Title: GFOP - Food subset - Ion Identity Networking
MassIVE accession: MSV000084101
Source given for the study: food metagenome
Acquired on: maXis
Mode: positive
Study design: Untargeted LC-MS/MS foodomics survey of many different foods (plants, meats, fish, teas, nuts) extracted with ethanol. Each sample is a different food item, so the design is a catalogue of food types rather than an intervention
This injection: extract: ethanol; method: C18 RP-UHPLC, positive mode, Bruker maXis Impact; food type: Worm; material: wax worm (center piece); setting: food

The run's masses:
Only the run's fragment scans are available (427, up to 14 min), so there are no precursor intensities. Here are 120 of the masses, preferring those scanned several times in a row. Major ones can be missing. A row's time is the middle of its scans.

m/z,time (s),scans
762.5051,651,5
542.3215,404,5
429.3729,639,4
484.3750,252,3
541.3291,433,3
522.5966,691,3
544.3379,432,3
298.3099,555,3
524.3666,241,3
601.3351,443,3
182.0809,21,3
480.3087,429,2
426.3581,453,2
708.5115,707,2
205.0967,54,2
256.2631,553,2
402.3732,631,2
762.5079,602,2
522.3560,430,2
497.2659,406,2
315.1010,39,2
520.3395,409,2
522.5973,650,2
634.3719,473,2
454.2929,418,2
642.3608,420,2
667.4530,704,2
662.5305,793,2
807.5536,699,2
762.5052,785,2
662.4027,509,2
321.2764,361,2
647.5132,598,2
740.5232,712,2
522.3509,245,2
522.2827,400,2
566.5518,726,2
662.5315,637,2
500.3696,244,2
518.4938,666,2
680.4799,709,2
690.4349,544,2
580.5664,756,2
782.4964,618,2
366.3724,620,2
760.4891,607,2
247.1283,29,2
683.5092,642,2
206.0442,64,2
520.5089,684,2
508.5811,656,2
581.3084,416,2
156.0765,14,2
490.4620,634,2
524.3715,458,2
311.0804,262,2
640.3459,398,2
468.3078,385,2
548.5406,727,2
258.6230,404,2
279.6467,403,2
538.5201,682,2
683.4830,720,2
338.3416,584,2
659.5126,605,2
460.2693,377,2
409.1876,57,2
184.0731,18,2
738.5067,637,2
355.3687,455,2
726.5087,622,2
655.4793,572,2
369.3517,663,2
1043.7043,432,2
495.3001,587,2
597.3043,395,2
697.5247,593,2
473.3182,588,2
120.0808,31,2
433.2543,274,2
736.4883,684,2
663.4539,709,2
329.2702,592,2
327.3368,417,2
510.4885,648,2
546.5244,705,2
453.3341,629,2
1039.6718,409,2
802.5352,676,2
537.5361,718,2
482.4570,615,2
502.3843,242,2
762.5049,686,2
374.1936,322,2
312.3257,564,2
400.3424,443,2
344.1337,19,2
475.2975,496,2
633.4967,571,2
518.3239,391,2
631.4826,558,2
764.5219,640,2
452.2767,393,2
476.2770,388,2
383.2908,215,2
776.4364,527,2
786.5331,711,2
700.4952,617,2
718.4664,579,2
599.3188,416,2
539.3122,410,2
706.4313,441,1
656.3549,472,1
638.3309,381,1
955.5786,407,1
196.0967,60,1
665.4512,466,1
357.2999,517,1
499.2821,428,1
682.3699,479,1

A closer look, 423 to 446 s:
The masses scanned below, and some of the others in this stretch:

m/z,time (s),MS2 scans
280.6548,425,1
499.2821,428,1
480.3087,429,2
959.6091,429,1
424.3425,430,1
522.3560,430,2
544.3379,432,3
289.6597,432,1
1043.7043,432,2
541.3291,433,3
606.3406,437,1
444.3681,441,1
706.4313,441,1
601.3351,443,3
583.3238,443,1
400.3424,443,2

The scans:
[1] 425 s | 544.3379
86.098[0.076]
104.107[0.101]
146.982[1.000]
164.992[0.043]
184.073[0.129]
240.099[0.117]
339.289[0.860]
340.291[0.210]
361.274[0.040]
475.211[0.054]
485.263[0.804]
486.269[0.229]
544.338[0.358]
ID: C26H52NNaO7P+; most likely C26H52NO7P as [M+Na]+. No structure assigned. (p = 0.95) Class: Glycerophospholipids.

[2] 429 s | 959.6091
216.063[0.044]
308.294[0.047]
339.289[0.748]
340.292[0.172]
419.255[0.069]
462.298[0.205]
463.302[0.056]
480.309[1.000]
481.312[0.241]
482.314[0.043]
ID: The ion is C46H93N2O14P2+. (p = 0.97) Class: Glycerophospholipids.

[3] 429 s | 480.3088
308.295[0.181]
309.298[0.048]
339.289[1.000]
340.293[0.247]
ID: LPE 18:1, C23H46NO7P, [M+H]+; lysophosphatidylethanolamine by its class-specific fragments. Double-bond position and branching are not determined.

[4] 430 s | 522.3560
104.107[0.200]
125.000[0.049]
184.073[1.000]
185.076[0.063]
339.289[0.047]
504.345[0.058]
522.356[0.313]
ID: Comes out with scan 1, and together they fit one molecule, C26H52NO7P, as [M+Na]+ there and [M+H]+ here. Lipid: LPC 18:1 (C26H52NO7P, [M+H]+).

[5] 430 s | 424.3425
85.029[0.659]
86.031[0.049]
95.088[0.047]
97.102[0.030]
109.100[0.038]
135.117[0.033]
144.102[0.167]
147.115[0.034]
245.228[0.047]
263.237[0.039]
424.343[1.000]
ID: acylcarnitine; CAR 18:2; C25H45NO4; [M+H]+.

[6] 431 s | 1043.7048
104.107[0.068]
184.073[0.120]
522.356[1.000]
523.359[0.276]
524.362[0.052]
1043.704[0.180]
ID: Comes out with scan 4, and together they fit one molecule, C26H52NO7P, as [M+H]+ there and [2M+H]+ here. That would make the ion C52H105N2O14P2+.

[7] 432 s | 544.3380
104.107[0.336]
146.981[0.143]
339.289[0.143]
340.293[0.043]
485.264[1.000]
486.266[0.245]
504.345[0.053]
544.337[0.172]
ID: Comes out with scan 4, and together they fit one molecule, C26H52NO7P, as [M+H]+ there and [M+Na]+ here. [M+Na]+ of C26H52NO7P. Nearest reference: LPC 18:1; the fit is partial. Double-bond position and branching are not determined. (lysophosphatidylcholine)

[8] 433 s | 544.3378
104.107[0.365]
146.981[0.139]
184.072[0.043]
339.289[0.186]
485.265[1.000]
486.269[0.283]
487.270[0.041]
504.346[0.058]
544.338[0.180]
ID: Comes out with scan 4, and together they fit one molecule, C26H52NO7P, as [M+H]+ there and [M+Na]+ here. Tentative: LPC 18:1 (C26H52NO7P, [M+Na]+). Belongs to lysophosphatidylcholine.

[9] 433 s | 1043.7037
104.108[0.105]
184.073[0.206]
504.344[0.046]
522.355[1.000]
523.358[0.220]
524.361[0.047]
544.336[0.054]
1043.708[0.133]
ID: Elutes with scan 4, and the two masses fit one molecule, C26H52NO7P, as [M+H]+ there and [2M+H]+ here. The ion is then C52H105N2O14P2+.

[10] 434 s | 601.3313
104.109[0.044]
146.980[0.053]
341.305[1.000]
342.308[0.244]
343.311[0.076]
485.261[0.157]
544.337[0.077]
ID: Probably LPI 18:0, C27H53O12P, as [M+H]+. (p = 0.77)

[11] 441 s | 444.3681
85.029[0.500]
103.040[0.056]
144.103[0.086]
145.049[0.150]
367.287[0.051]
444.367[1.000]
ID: CAR 18:0;O, C25H49NO5, [M+H]+; acylcarnitine by its class-specific fragments. Only the carbons, unsaturation and extra oxygens of the chain are known.

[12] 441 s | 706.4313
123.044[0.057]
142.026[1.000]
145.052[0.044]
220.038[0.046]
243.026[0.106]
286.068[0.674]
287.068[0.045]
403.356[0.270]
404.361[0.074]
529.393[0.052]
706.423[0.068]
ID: C42H60NO8+; most likely C21H28O4 as [2M+NH4]+. No structure assigned. This ion alone may not settle the call. (p = 0.70)

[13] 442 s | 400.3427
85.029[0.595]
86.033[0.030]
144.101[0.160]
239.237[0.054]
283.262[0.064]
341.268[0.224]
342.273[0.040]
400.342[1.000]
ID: C23H45NO4, seen as [M+H]+: CAR 16:0. (acylcarnitine)

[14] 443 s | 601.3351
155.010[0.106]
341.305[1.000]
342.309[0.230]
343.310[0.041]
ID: Probably LPI 18:0, C27H53O12P, as [M+H]+. (p = 0.78)

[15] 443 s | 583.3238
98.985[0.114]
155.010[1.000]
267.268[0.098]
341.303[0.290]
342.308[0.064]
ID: Probably LPI 18:0, C27H53O12P, as [M+H-H2O]+. This scan alone may not settle the call. (p = 0.72)

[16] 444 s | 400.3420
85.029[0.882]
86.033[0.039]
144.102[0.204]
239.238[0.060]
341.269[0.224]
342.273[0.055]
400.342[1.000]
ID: Peaks explained: 341.269 C20H37O4+, 85.029 C4H5O2+. The ion is C23H46NO4+. (p = 1.00) Class: Fatty Acyls.

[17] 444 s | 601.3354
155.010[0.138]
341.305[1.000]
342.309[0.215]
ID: Probably LPI 18:0, C27H53O12P, as [M+H]+. (p = 0.78)

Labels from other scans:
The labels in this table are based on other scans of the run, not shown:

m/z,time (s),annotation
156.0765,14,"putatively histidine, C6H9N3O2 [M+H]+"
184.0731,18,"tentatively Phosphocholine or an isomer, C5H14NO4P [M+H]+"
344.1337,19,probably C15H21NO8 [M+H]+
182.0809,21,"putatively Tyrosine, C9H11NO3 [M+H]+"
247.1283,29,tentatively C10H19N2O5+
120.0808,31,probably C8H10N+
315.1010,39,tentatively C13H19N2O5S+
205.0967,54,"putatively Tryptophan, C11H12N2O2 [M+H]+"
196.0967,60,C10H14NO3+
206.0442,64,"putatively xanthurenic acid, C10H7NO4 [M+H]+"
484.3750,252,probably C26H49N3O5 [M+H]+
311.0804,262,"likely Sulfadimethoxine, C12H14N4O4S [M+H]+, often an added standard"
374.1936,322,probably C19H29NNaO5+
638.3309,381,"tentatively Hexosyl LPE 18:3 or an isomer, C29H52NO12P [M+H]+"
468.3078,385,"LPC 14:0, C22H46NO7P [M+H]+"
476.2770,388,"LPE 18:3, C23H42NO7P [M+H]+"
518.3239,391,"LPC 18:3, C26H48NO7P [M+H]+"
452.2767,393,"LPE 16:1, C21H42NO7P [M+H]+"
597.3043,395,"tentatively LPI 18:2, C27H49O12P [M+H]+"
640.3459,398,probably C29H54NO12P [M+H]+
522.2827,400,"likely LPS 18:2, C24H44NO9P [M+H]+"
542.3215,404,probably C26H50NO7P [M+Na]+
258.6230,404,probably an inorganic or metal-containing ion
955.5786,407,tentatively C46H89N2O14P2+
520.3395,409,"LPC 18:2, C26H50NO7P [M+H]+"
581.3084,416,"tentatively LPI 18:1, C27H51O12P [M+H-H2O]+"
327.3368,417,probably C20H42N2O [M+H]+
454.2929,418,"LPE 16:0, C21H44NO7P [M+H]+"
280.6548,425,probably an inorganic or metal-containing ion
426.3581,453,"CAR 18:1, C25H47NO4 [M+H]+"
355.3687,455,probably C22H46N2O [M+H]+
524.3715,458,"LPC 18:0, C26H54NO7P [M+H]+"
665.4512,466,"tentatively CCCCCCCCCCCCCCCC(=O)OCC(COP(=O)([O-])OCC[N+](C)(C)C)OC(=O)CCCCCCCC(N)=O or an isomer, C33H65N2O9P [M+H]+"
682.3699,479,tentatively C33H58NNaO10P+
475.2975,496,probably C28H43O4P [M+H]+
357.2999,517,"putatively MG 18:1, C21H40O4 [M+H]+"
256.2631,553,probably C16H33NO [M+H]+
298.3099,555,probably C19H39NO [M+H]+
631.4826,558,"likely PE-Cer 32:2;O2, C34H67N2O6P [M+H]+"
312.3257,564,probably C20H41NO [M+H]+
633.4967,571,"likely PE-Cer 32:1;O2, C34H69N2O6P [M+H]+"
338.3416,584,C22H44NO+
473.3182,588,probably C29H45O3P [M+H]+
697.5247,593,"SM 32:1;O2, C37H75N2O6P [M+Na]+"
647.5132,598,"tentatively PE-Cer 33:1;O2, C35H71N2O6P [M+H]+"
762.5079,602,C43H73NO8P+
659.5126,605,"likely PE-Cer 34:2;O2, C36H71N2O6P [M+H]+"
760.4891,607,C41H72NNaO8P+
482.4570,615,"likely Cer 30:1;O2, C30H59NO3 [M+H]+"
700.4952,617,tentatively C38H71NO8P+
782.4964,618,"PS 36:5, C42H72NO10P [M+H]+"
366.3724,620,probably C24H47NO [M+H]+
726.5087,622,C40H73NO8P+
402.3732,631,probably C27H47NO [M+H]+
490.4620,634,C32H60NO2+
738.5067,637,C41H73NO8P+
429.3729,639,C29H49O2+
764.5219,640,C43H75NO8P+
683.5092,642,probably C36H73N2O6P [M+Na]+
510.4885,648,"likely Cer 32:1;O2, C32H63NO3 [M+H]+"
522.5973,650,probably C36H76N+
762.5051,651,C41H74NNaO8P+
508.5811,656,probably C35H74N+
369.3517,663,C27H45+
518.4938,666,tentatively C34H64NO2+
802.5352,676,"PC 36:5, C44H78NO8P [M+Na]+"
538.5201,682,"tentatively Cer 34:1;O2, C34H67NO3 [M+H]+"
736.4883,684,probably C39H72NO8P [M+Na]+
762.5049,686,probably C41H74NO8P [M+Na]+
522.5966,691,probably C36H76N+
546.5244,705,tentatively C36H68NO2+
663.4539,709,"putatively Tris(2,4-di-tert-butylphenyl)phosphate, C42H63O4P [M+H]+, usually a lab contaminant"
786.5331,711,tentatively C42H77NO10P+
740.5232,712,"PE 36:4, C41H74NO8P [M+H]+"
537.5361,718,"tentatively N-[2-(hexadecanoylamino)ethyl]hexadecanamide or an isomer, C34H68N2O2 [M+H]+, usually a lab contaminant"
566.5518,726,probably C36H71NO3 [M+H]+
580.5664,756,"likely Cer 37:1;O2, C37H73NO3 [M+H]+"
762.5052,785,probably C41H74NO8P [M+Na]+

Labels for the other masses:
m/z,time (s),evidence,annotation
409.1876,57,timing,probably [2M+H]+ of the molecule that gives 205.0967 (putatively Tryptophan)
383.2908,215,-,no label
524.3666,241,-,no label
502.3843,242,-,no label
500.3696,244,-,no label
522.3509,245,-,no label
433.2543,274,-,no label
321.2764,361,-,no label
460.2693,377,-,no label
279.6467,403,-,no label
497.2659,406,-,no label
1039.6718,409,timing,probably [2M+H]+ of the molecule that gives 520.3395 (LPC 18:2)
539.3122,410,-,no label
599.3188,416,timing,probably [M+H]+ of the molecule that gives 581.3084 (tentatively LPI 18:1)
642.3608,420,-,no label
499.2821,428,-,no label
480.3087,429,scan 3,"LPE 18:1, C23H46NO7P [M+H]+"
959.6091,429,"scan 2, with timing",probably [2M+H]+ of the molecule that gives 480.3087 (LPE 18:1)
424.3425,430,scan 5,"CAR 18:2, C25H45NO4 [M+H]+"
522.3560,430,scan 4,"LPC 18:1, C26H52NO7P [M+H]+"
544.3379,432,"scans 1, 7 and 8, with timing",probably [M+Na]+ of the molecule that gives 522.3560 (LPC 18:1)
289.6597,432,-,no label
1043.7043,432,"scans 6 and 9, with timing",probably [2M+H]+ of the molecule that gives 522.3560 (LPC 18:1)
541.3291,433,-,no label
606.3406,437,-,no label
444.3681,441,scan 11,"CAR 18:0;O, C25H49NO5 [M+H]+"
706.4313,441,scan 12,probably C21H28O4 [2M+NH4]+
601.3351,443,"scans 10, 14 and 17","likely LPI 18:0, C27H53O12P [M+H]+"
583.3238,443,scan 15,"likely LPI 18:0, C27H53O12P [M+H-H2O]+"
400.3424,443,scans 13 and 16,"putatively CAR 16:0, C23H45NO4 [M+H]+"
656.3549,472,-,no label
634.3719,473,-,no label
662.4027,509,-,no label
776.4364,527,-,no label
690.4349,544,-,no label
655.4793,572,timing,probably [M+Na]+ of the molecule that gives 633.4967 (likely PE-Cer 32:1;O2)
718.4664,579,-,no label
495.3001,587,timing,probably [M+Na]+ of the molecule that gives 473.3182 (C29H45O3P)
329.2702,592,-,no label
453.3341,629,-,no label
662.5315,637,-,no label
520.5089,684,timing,probably [M+H-H2O]+ of the molecule that gives 538.5201 (tentatively Cer 34:1;O2)
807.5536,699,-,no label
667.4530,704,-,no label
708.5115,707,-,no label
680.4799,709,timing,"probably [M+NH4]+ of the molecule that gives 663.4539 (putatively Tris(2,4-di-tert-butylphenyl)phosphate), usually a lab contaminant"
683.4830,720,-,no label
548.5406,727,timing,probably [M+H-H2O]+ of the molecule that gives 566.5518 (C36H71NO3)
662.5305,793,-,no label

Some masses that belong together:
- At 54 s, 2 masses probably come from one molecule, putatively Tryptophan (C11H12N2O2): 205.0967 [M+H]+ and 409.1876 [2M+H]+.
- At 409 s, 2 masses probably come from one molecule, LPC 18:2 (C26H50NO7P): 520.3395 [M+H]+ and 1039.6718 [2M+H]+.
- At 416 s, 2 masses probably come from one molecule, tentatively LPI 18:1 (C27H51O12P): 581.3084 [M+H-H2O]+ and 599.3188 [M+H]+.
- At 429 s, 2 masses probably come from one molecule, LPE 18:1 (C23H46NO7P): 480.3087 [M+H]+ and 959.6091 [2M+H]+.
- At 430 s, 3 masses probably come from one molecule, LPC 18:1 (C26H52NO7P): 522.3560 [M+H]+, 544.3379 [M+Na]+ and 1043.7043 [2M+H]+.
- At 571 s, 2 masses probably come from one molecule, likely PE-Cer 32:1;O2 (C34H69N2O6P): 633.4967 [M+H]+ and 655.4793 [M+Na]+.
- At 588 s, 2 masses probably come from one molecule, C29H45O3P: 473.3182 [M+H]+ and 495.3001 [M+Na]+.
- At 682 s, 2 masses probably come from one molecule, tentatively Cer 34:1;O2 (C34H67NO3): 538.5201 [M+H]+ and 520.5089 [M+H-H2O]+.
- At 709 s, 2 masses probably come from one molecule, putatively Tris(2,4-di-tert-butylphenyl)phosphate (C42H63O4P), usually a lab contaminant: 663.4539 [M+H]+ and 680.4799 [M+NH4]+.
- At 726 s, 2 masses probably come from one molecule, C36H71NO3: 566.5518 [M+H]+ and 548.5406 [M+H-H2O]+.